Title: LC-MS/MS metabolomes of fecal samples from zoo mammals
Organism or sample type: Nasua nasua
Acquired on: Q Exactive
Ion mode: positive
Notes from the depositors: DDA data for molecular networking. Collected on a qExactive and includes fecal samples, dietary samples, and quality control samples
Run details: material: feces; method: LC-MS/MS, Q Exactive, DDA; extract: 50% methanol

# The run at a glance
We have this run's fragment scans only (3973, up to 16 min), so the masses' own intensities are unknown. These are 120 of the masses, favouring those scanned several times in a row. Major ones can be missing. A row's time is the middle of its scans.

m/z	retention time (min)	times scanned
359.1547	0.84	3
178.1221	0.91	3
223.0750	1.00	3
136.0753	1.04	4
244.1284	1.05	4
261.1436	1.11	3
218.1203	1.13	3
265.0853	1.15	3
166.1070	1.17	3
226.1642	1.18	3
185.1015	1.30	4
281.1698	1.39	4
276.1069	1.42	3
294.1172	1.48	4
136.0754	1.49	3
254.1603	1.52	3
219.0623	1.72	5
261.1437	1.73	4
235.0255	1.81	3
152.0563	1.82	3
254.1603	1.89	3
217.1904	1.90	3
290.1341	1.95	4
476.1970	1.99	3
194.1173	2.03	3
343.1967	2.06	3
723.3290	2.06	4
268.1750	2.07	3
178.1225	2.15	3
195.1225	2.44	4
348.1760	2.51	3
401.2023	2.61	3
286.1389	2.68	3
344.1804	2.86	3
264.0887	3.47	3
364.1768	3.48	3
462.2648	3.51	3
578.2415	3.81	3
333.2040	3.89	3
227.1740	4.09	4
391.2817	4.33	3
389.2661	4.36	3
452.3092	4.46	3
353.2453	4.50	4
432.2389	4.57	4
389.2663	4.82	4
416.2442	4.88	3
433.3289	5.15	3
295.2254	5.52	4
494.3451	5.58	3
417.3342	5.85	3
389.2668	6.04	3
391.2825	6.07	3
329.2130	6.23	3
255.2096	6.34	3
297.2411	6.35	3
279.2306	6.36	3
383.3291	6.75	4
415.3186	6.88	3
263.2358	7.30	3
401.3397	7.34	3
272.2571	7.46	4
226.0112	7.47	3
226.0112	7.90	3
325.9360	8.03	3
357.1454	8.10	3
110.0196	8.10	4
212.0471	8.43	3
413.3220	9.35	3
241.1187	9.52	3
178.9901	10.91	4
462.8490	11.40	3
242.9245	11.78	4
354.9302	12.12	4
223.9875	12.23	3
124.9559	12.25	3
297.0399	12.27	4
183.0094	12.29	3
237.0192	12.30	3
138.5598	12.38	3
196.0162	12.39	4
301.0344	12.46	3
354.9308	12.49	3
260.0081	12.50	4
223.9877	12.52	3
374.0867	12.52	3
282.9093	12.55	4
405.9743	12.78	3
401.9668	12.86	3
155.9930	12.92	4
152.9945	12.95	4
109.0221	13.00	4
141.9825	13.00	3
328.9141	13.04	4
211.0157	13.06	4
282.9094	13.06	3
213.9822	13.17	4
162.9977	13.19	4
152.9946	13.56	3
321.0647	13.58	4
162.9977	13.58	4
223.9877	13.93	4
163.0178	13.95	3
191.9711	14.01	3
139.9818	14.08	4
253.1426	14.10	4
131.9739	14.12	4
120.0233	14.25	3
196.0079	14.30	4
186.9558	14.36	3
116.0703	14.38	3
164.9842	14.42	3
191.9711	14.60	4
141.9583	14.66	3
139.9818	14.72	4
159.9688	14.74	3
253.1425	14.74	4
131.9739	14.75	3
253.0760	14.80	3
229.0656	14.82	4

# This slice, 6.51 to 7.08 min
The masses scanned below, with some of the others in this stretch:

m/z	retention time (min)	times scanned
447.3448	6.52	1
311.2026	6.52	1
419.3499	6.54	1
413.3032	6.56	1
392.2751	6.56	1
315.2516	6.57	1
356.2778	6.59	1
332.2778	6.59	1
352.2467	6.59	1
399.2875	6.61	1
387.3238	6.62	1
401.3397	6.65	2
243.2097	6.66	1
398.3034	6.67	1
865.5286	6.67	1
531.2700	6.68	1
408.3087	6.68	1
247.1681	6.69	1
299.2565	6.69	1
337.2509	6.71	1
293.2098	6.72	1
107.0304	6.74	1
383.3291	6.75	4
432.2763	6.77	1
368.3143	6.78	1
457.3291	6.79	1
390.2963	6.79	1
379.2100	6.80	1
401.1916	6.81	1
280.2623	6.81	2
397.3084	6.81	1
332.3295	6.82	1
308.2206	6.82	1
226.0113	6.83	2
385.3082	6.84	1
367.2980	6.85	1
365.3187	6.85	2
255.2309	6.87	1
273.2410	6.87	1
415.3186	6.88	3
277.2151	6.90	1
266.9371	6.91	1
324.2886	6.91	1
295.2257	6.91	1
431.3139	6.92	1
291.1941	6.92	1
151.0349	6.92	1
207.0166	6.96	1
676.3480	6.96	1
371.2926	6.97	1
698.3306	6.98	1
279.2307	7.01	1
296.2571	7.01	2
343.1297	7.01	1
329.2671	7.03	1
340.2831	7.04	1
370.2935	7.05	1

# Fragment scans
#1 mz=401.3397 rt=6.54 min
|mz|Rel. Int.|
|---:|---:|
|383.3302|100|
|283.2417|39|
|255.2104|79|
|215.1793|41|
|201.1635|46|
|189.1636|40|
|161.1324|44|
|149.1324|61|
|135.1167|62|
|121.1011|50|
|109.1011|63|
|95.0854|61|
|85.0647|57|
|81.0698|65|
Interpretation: The ion is C27H45O2+. Class: Steroids and steroid derivatives.
Peaks: m/z 383.3302 C27H43O+ loss of H2O; m/z 283.2417 C21H31+; m/z 255.2104 C19H27+; m/z 215.1793 C16H23+; m/z 201.1635 C15H21+; m/z 189.1636 C14H21+; m/z 161.1324 C12H17+; m/z 149.1324 C11H17+; m/z 135.1167 C10H15+; m/z 121.1011 C9H13+; m/z 109.1011 C8H13+; m/z 95.0854 C7H11+; m/z 85.0647 C5H9O+; m/z 81.0698 C6H9+

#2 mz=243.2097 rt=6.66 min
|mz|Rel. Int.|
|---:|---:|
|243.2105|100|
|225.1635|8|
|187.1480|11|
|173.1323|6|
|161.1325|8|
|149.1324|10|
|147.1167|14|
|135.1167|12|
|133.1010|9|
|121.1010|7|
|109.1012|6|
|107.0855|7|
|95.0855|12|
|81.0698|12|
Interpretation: The ion is C18H27+.
Peaks: m/z 243.2105 C18H27+ (precursor); m/z 187.1480 C14H19+ loss of C4H8; m/z 173.1323 C13H17+ loss of C5H10; m/z 161.1325 C12H17+ loss of C6H10; m/z 149.1324 C11H17+ loss of C7H10; m/z 147.1167 C11H15+ loss of C7H12; m/z 135.1167 C10H15+; m/z 133.1010 C10H13+; m/z 121.1010 C9H13+; m/z 109.1012 C8H13+; m/z 107.0855 C8H11+; m/z 95.0855 C7H11+; m/z 81.0698 C6H9+

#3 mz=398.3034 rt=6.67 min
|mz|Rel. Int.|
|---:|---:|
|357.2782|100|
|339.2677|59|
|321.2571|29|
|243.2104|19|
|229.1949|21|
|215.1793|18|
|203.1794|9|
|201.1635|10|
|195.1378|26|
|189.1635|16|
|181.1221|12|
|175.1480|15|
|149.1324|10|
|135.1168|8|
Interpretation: Best ion formula, uncertain: C26H40NO2+.
Peaks: m/z 357.2782 C24H37O2+ loss of C2H3N; m/z 339.2677 C24H35O+ loss of C2H5NO; m/z 321.2571 C24H33+ loss of C2H7NO2; m/z 243.2104 C18H27+; m/z 229.1949 C17H25+; m/z 215.1793 C16H23+; m/z 203.1794 C15H23+; m/z 201.1635 C15H21+; m/z 195.1378 C12H19O2+; m/z 189.1635 C14H21+; m/z 181.1221 C11H17O2+; m/z 175.1480 C13H19+; m/z 149.1324 C11H17+; m/z 135.1168 C10H15+

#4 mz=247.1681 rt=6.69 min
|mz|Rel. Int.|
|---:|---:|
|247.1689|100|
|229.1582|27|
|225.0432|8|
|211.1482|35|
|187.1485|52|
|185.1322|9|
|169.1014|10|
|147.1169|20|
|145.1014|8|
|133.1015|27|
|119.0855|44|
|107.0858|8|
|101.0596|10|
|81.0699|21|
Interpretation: The ion is C16H23O2+.
Peaks: m/z 247.1689 C16H23O2+ (precursor); m/z 229.1582 C16H21O+ loss of H2O; m/z 211.1482 C16H19+ loss of 2 H2O; m/z 187.1485 C14H19+ loss of C2H4O2; m/z 185.1322 C14H17+ loss of C2H6O2; m/z 169.1014 C13H13+; m/z 147.1169 C11H15+; m/z 145.1014 C11H13+; m/z 133.1015 C10H13+; m/z 119.0855 C9H11+; m/z 107.0858 C8H11+; m/z 101.0596 C5H9O2+; m/z 81.0699 C6H9+

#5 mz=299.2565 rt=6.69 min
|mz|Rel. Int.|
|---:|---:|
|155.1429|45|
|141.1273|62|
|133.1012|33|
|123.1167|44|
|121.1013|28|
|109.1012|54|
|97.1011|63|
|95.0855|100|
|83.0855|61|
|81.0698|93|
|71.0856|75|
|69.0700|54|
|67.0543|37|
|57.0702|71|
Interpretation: The ion is C18H35O3+. Class: Fatty Acyls.
Peaks: m/z 155.1429 C10H19O+; m/z 141.1273 C9H17O+; m/z 133.1012 C10H13+; m/z 123.1167 C9H15+; m/z 121.1013 C9H13+; m/z 109.1012 C8H13+; m/z 97.1011 C7H13+; m/z 95.0855 C7H11+; m/z 83.0855 C6H11+; m/z 81.0698 C6H9+; m/z 71.0856 C5H11+; m/z 69.0700 C5H9+; m/z 67.0543 C5H7+; m/z 57.0702 C4H9+

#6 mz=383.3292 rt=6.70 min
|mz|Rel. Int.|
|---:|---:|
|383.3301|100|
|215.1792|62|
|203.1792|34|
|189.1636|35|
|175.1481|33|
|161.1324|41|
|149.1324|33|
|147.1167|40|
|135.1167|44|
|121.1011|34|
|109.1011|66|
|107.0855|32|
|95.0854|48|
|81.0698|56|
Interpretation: The ion is C27H43O+. Class: Steroids and steroid derivatives.
Peaks: m/z 383.3301 C27H43O+ (precursor); m/z 215.1792 C16H23+; m/z 203.1792 C15H23+; m/z 189.1636 C14H21+; m/z 175.1481 C13H19+; m/z 161.1324 C12H17+; m/z 149.1324 C11H17+; m/z 147.1167 C11H15+; m/z 135.1167 C10H15+; m/z 121.1011 C9H13+; m/z 109.1011 C8H13+; m/z 107.0855 C8H11+; m/z 95.0854 C7H11+; m/z 81.0698 C6H9+

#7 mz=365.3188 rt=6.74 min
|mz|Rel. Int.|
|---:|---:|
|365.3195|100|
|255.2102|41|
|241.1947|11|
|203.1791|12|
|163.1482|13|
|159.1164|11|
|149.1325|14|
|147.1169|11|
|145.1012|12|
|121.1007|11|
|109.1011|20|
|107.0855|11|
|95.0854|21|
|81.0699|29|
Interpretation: The ion is C27H41+. Class: Steroids and steroid derivatives.
Peaks: m/z 365.3195 C27H41+ (precursor); m/z 255.2102 C19H27+; m/z 241.1947 C18H25+; m/z 203.1791 C15H23+; m/z 163.1482 C12H19+; m/z 159.1164 C12H15+; m/z 149.1325 C11H17+; m/z 147.1169 C11H15+; m/z 145.1012 C11H13+; m/z 121.1007 C9H13+; m/z 109.1011 C8H13+; m/z 107.0855 C8H11+; m/z 95.0854 C7H11+; m/z 81.0699 C6H9+

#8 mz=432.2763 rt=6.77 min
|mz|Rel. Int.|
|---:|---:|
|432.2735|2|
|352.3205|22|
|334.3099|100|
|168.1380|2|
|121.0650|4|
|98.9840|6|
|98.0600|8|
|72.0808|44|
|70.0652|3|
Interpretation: Losses from the precursor: SO3 to 352.3205. Formula candidates: C22H42NO5S+ 0.90. If right, neutral C22H41NO5S, [M+H]+. Under C22H42NO5S+: fragment formulas: 352.3205 C22H42NO2+, 334.3099 C22H40NO+, 98.0600 C5H8NO+, 72.0808 C4H10N+. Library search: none.

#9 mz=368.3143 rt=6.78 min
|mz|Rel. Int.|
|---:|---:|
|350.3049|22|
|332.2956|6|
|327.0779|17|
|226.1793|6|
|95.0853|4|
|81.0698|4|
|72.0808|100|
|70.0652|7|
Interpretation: Ion C22H42NO3+, likely [M+H]+ of C22H41NO3; structure open.
Peaks: m/z 350.3049 C22H40NO2+ loss of H2O; m/z 332.2956 C22H38NO+ loss of 2 H2O; m/z 226.1793 C13H24NO2+; m/z 95.0853 C7H11+; m/z 72.0808 C4H10N+; m/z 70.0652 C4H8N+

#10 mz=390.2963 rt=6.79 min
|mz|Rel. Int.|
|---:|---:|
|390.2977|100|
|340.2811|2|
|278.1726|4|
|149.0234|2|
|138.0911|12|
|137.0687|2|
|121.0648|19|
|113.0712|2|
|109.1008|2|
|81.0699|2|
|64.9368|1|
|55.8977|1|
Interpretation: Elutes with scan 9, and the two masses fit one molecule, C22H41NO3, as [M+H]+ there and [M+Na]+ here. Without that clue: Small ions: 138.0911 C8H12NO+, 121.0648 C8H9O+, 113.0712 C5H9N2O+, 109.1008 C8H13+, 81.0699 C6H9+. Formula: undetermined. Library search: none.

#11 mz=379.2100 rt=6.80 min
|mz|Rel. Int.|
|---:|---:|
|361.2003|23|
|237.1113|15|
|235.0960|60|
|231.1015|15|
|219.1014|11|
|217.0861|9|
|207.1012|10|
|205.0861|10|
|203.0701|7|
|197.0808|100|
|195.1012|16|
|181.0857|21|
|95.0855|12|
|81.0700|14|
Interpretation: Ion C21H31O6+, likely [M+H]+ of C21H30O6; structure open.
Structure candidates for C21H30O6 [M+H]+, most likely first: 36% CCCCCCCCCC(=CC1=C(C)C(=O)C(OC)=C(OC)C1=O)C(=O)O; 64% other
Peaks: m/z 361.2003 C21H29O5+ loss of H2O; m/z 237.1113 C13H17O4+; m/z 235.0960 C13H15O4+; m/z 231.1015 C14H15O3+; m/z 219.1014 C13H15O3+; m/z 217.0861 C13H13O3+; m/z 207.1012 C12H15O3+; m/z 205.0861 C12H13O3+; m/z 203.0701 C12H11O3+; m/z 197.0808 C10H13O4+; m/z 195.1012 C11H15O3+; m/z 181.0857 C10H13O3+; m/z 95.0855 C7H11+; m/z 81.0700 C6H9+

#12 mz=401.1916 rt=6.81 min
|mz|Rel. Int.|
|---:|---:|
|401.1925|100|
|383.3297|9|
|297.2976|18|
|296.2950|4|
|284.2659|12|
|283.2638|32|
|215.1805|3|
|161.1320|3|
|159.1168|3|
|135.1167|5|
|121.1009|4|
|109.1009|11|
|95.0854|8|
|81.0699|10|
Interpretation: Appears at about the same time as scan 11, and the two masses fit one molecule, C21H30O6, as [M+H]+ there and [M+Na]+ here. That would make the ion C21H30NaO6+.

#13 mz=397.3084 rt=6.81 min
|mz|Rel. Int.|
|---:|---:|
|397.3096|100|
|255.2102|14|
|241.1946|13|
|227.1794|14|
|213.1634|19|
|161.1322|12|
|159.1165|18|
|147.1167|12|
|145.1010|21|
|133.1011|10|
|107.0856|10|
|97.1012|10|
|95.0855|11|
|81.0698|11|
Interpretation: The ion is C27H41O2+. Class: Steroids and steroid derivatives.
Peaks: m/z 397.3096 C27H41O2+ (precursor); m/z 255.2102 C19H27+; m/z 241.1946 C18H25+; m/z 227.1794 C17H23+; m/z 213.1634 C16H21+; m/z 161.1322 C12H17+; m/z 159.1165 C12H15+; m/z 147.1167 C11H15+; m/z 145.1010 C11H13+; m/z 133.1011 C10H13+; m/z 107.0856 C8H11+; m/z 97.1012 C7H13+; m/z 95.0855 C7H11+; m/z 81.0698 C6H9+

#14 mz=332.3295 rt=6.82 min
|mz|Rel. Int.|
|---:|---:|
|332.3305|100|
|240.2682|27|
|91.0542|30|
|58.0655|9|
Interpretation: Benzyl-dimethyl-tetradecylammonium, CCCCCCCCCCCCCC[N+](C)(C)Cc1ccccc1 or a close isomer (C23H42N, [M]+). Class: Benzene and substituted derivatives.
Peaks: m/z 332.3305 C23H42N+ (precursor); m/z 240.2682 C16H34N+ loss of C7H8; m/z 91.0542 C7H7+; m/z 58.0655 C3H8N+

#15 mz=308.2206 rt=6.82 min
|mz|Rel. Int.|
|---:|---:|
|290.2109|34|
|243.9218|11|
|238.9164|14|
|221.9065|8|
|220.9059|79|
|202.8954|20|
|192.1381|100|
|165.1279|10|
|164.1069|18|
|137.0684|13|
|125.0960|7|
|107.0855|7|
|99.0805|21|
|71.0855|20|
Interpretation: Best ion formula, uncertain: C18H30NO3+.
Peaks: m/z 290.2109 C18H28NO2+ loss of H2O; m/z 192.1381 C12H18NO+; m/z 165.1279 C11H17O+; m/z 164.1069 C10H14NO+; m/z 125.0960 C8H13O+; m/z 107.0855 C8H11+; m/z 99.0805 C6H11O+; m/z 71.0855 C5H11+

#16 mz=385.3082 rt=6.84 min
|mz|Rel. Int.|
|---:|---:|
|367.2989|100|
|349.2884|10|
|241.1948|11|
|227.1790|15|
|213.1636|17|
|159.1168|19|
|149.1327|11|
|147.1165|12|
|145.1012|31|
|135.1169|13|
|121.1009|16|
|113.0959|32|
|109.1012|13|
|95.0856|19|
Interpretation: The ion is C26H41O2+. Class: Steroids and steroid derivatives.
Structure candidates for C26H44O4 [M+H-2H2O]+, most likely first: 28% CCC(=O)CCC(C)C1CCC2C3C(O)CC4CC(O)CCC4(C)C3CC(O)C12C; 5% CCC(=O)CCC(C)C1CCC2C3CC(O)C4CC(O)CCC4(C)C3CC(O)C12C; 4% CC(=O)CCC(C)C1CCC2C3C(O)CC4(C)CC(O)CCC4(C)C3CC(O)C12C; 3% CCC(=O)CCC(C)C1CCC2C3CC(O)C4(O)CC(O)CCC4(C)C3CCC12C (in silico); 60% other
Peaks: m/z 367.2989 C26H39O+ loss of H2O; m/z 349.2884 C26H37+ loss of 2 H2O; m/z 241.1948 C18H25+; m/z 227.1790 C17H23+; m/z 213.1636 C16H21+; m/z 159.1168 C12H15+; m/z 149.1327 C11H17+; m/z 147.1165 C11H15+; m/z 145.1012 C11H13+; m/z 135.1169 C10H15+; m/z 121.1009 C9H13+; m/z 113.0959 C7H13O+; m/z 109.1012 C8H13+; m/z 95.0856 C7H11+

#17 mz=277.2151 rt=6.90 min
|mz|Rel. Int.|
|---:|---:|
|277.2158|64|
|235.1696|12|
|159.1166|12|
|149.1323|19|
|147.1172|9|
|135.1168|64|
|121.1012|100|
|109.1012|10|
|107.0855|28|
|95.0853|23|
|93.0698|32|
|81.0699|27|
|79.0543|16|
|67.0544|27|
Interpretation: The ion is C18H29O2+. Class: Fatty Acyls.
Peaks: m/z 277.2158 C18H29O2+ (precursor); m/z 235.1696 C15H23O2+ loss of C3H6; m/z 159.1166 C12H15+; m/z 149.1323 C11H17+; m/z 147.1172 C11H15+; m/z 135.1168 C10H15+; m/z 121.1012 C9H13+; m/z 109.1012 C8H13+; m/z 107.0855 C8H11+; m/z 95.0853 C7H11+; m/z 93.0698 C7H9+; m/z 81.0699 C6H9+; m/z 79.0543 C6H7+; m/z 67.0544 C5H7+

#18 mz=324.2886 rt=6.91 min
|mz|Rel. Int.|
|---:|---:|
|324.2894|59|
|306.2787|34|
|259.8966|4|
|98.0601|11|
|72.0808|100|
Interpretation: A weak lead: FA 16:1;O amide of pyrrolidine, C20H37NO2, [M+H]+.
Peaks: m/z 324.2894 C20H38NO2+ (precursor); m/z 306.2787 C20H36NO+ loss of H2O; m/z 98.0601 C5H8NO+; m/z 72.0808 C4H10N+

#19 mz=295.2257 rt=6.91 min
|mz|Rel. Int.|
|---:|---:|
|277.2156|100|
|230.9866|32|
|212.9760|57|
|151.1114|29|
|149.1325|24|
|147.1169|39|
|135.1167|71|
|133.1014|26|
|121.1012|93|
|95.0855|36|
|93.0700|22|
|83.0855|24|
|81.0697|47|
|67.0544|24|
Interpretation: The ion is C18H31O3+.
Peaks: m/z 277.2156 C18H29O2+ loss of H2O; m/z 151.1114 C10H15O+; m/z 149.1325 C11H17+; m/z 147.1169 C11H15+; m/z 135.1167 C10H15+; m/z 133.1014 C10H13+; m/z 121.1012 C9H13+; m/z 95.0855 C7H11+; m/z 93.0700 C7H9+; m/z 83.0855 C6H11+; m/z 81.0697 C6H9+; m/z 67.0544 C5H7+

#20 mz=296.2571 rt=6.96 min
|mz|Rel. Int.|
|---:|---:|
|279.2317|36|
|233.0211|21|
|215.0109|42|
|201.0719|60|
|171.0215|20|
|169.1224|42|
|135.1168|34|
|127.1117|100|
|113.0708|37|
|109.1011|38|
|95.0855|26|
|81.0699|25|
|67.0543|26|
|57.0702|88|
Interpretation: The ion is C18H34NO2+.
Peaks: m/z 279.2317 C18H31O2+ loss of NH3; m/z 169.1224 C10H17O2+; m/z 135.1168 C10H15+; m/z 127.1117 C8H15O+; m/z 109.1011 C8H13+; m/z 95.0855 C7H11+; m/z 81.0699 C6H9+; m/z 67.0543 C5H7+; m/z 57.0702 C4H9+

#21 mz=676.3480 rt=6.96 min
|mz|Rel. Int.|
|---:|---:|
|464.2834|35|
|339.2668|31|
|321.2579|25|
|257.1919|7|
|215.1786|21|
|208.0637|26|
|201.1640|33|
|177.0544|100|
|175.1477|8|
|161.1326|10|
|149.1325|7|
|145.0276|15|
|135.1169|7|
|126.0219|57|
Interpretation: Tentatively COc1cc(C=CC(=O)OC2CCC3(C)C(C2)CC(O)C2C3CCC3(C)C(C(C)CCC(=O)NCCS(=O)(=O)O)CCC23)ccc1O (C36H53NO9S, [M+H]+). Class: Steroids and steroid derivatives.
Structure candidates for C36H53NO9S [M+H]+, most likely first: 68% COc1cc(C=CC(=O)OC2CCC3(C)C(C2)CC(O)C2C3CCC3(C)C(C(C)CCC(=O)NCCS(=O)(=O)O)CCC23)ccc1O; 32% other
Peaks: m/z 339.2668 C24H35O+; m/z 321.2579 C24H33+; m/z 215.1786 C16H23+; m/z 208.0637 C7H14NO4S+; m/z 201.1640 C15H21+; m/z 177.0544 C10H9O3+; m/z 175.1477 C13H19+; m/z 161.1326 C12H17+; m/z 149.1325 C11H17+; m/z 145.0276 C9H5O2+; m/z 135.1169 C10H15+; m/z 126.0219 C2H8NO3S+

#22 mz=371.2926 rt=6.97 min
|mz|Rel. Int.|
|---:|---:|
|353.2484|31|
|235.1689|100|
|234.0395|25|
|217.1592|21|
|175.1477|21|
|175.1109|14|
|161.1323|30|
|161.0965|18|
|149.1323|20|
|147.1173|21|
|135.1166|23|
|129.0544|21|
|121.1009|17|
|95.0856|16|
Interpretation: The ion is C25H39O2+.
Peaks: m/z 235.1689 C15H23O2+; m/z 217.1592 C15H21O+; m/z 175.1477 C13H19+; m/z 175.1109 C12H15O+; m/z 161.1323 C12H17+; m/z 161.0965 C11H13O+; m/z 149.1323 C11H17+; m/z 147.1173 C11H15+; m/z 135.1166 C10H15+; m/z 121.1009 C9H13+; m/z 95.0856 C7H11+

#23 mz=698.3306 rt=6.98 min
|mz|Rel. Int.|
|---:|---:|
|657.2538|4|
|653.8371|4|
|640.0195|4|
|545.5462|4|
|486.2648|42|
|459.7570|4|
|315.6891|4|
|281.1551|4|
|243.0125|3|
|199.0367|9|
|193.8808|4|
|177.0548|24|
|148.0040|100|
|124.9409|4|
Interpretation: Elutes with scan 21, and together they fit one molecule, C36H53NO9S, as [M+H]+ there and [M+Na]+ here. The ion is then C36H53NNaO9S+.
Structure candidates for C36H53NO9S [M+Na]+, most likely first: 29% COc1cc(C=CC(=O)OC2CCC3(C)C(C2)CC(O)C2C3CCC3(C)C(C(C)CCC(=O)NCCS(=O)(=O)O)CCC23)ccc1O; 71% other
Peaks: m/z 199.0367 C10H8NaO3+; m/z 177.0548 C10H9O3+; m/z 148.0040 C2H7NNaO3S+

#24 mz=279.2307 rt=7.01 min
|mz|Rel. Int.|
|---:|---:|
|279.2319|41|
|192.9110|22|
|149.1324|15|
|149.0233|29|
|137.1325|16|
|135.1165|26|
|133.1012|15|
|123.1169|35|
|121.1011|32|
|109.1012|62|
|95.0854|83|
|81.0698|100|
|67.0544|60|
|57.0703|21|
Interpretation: The ion is C18H31O2+. Class: Fatty Acyls.
Peaks: m/z 279.2319 C18H31O2+ (precursor); m/z 149.1324 C11H17+; m/z 137.1325 C10H17+; m/z 135.1165 C10H15+; m/z 133.1012 C10H13+; m/z 123.1169 C9H15+; m/z 121.1011 C9H13+; m/z 109.1012 C8H13+; m/z 95.0854 C7H11+; m/z 81.0698 C6H9+; m/z 67.0544 C5H7+; m/z 57.0703 C4H9+

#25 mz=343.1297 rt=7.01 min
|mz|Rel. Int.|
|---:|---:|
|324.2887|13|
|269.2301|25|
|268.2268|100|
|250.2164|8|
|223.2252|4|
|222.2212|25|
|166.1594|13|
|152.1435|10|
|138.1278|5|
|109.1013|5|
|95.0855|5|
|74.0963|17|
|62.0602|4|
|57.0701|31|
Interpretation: Small ions: 109.1013 C8H13+, 95.0855 C7H11+, 74.0963 C4H12N+, 57.0701 C4H9+. Formula: undetermined. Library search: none.

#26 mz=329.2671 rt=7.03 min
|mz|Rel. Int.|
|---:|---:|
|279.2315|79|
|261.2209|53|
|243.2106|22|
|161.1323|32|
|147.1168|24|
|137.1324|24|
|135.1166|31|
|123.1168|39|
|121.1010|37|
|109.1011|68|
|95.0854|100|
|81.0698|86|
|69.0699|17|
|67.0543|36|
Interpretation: Level 3: related to the [M+H]+ ion of 8-hydroxy-8-(3-octyloxiran-2-yl)octanoic acid, CCCCCCCCC1OC1C(O)CCCCCCC(=O)O, with +CH2 (+14.0157 Da). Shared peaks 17, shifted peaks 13. Likely C19H36O4, observed as [M+H]+. The link is tentative.
Peaks: m/z 279.2315 C18H31O2+; m/z 261.2209 C18H29O+; m/z 243.2106 C18H27+; m/z 161.1323 C12H17+; m/z 147.1168 C11H15+; m/z 137.1324 C10H17+; m/z 135.1166 C10H15+; m/z 123.1168 C9H15+; m/z 121.1010 C9H13+; m/z 109.1011 C8H13+; m/z 95.0854 C7H11+; m/z 81.0698 C6H9+

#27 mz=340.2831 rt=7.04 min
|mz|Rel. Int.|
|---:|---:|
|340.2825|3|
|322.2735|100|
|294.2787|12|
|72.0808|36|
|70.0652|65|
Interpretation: The ion is C20H38NO3+.
Peaks: m/z 340.2825 C20H38NO3+ (precursor); m/z 322.2735 C20H36NO2+ loss of H2O; m/z 294.2787 C19H36NO+ loss of CH2O2; m/z 72.0808 C4H10N+; m/z 70.0652 C4H8N+

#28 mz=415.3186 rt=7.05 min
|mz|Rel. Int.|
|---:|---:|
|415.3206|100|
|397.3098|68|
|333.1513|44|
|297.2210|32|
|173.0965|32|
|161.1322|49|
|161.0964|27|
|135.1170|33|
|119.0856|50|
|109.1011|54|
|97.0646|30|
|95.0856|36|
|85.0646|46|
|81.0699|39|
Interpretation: The ion is C27H43O3+. Class: Steroids and steroid derivatives.
Peaks: m/z 415.3206 C27H43O3+ (precursor); m/z 397.3098 C27H41O2+ loss of H2O; m/z 297.2210 C21H29O+; m/z 173.0965 C12H13O+; m/z 161.1322 C12H17+; m/z 161.0964 C11H13O+; m/z 135.1170 C10H15+; m/z 119.0856 C9H11+; m/z 109.1011 C8H13+; m/z 97.0646 C6H9O+; m/z 95.0856 C7H11+; m/z 85.0646 C5H9O+; m/z 81.0699 C6H9+

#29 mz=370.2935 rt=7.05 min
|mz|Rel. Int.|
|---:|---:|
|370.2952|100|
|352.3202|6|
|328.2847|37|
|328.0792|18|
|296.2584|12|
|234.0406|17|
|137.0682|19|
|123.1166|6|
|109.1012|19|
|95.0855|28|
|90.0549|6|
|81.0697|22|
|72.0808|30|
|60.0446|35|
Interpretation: Best ion formula, uncertain: C21H40NO4+.
Peaks: m/z 370.2952 C21H40NO4+ (precursor); m/z 328.2847 C19H38NO3+ loss of C2H2O; m/z 296.2584 C18H34NO2+ loss of C3H6O2; m/z 123.1166 C9H15+; m/z 109.1012 C8H13+; m/z 95.0855 C7H11+; m/z 90.0549 C3H8NO2+; m/z 81.0697 C6H9+; m/z 72.0808 C4H10N+; m/z 60.0446 C2H6NO+

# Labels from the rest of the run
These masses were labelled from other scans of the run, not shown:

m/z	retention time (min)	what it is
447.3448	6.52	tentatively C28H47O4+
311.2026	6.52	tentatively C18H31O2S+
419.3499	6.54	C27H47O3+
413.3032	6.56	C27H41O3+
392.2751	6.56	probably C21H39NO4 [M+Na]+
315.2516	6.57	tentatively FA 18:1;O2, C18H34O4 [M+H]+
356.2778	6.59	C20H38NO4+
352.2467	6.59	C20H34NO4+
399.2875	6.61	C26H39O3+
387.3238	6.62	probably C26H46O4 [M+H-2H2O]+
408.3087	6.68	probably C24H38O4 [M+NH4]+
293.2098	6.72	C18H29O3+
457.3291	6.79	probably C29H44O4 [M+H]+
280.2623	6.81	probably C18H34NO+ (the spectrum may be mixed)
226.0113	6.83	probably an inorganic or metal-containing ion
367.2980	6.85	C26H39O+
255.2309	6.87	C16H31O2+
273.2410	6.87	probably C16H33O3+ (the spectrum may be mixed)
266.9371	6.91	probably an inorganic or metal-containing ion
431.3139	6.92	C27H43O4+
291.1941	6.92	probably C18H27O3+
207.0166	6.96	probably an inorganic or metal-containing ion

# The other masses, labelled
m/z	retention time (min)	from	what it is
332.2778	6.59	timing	probably [M+NH4]+ of the molecule that gives 315.2516 (tentatively FA 18:1;O2)
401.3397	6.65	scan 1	C27H45O2+
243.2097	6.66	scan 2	C18H27+
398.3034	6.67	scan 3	tentatively C26H40NO2+
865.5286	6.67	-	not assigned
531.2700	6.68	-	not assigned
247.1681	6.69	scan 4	C16H23O2+
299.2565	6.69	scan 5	C18H35O3+
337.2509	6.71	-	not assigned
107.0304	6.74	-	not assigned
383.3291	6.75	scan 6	C27H43O+
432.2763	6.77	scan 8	not assigned
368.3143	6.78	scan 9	probably C22H41NO3 [M+H]+
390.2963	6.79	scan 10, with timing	probably [M+Na]+ of the molecule that gives 368.3143 (C22H41NO3)
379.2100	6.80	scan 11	probably C21H30O6 [M+H]+
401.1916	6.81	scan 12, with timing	probably [M+Na]+ of the molecule that gives 379.2100 (C21H30O6)
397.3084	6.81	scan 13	C27H41O2+
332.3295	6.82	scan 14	Benzyl-dimethyl-tetradecylammonium or an isomer, C23H42N [M]+, usually a lab contaminant
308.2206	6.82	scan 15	tentatively C18H30NO3+
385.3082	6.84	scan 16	C26H41O2+
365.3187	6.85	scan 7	C27H41+
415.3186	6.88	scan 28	C27H43O3+
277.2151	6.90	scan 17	C18H29O2+
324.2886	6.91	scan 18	tentatively FA 16:1;O amide of pyrrolidine, C20H37NO2 [M+H]+
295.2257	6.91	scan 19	C18H31O3+
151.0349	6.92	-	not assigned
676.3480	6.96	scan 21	tentatively COc1cc(C=CC(=O)OC2CCC3(C)C(C2)CC(O)C2C3CCC3(C)C(C(C)CCC(=O)NCCS(=O)(=O)O)CCC23)ccc1O, C36H53NO9S [M+H]+
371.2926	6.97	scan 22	C25H39O2+
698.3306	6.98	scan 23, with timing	probably [M+Na]+ of the molecule that gives 676.3480 (C36H53NO9S)
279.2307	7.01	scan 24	C18H31O2+
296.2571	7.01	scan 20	C18H34NO2+
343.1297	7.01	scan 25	not assigned
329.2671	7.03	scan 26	probably C19H36O4 [M+H]+
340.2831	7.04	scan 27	C20H38NO3+
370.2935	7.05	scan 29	tentatively C21H40NO4+

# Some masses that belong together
- At 6.57 min, 2 masses probably come from one molecule, tentatively FA 18:1;O2 (C18H34O4): 315.2516 [M+H]+ and 332.2778 [M+NH4]+.
- At 6.78 min, 2 masses probably come from one molecule, C22H41NO3: 368.3143 [M+H]+ and 390.2963 [M+Na]+.
- At 6.80 min, 2 masses probably come from one molecule, C21H30O6: 379.2100 [M+H]+ and 401.1916 [M+Na]+.
- At 6.96 min, 2 masses probably come from one molecule, tentatively COc1cc(C=CC(=O)OC2CCC3(C)C(C2)CC(O)C2C3CCC3(C)C(C(C)CCC(=O)NCCS(=O)(=O)O)CCC23)ccc1O (C36H53NO9S): 676.3480 [M+H]+ and 698.3306 [M+Na]+.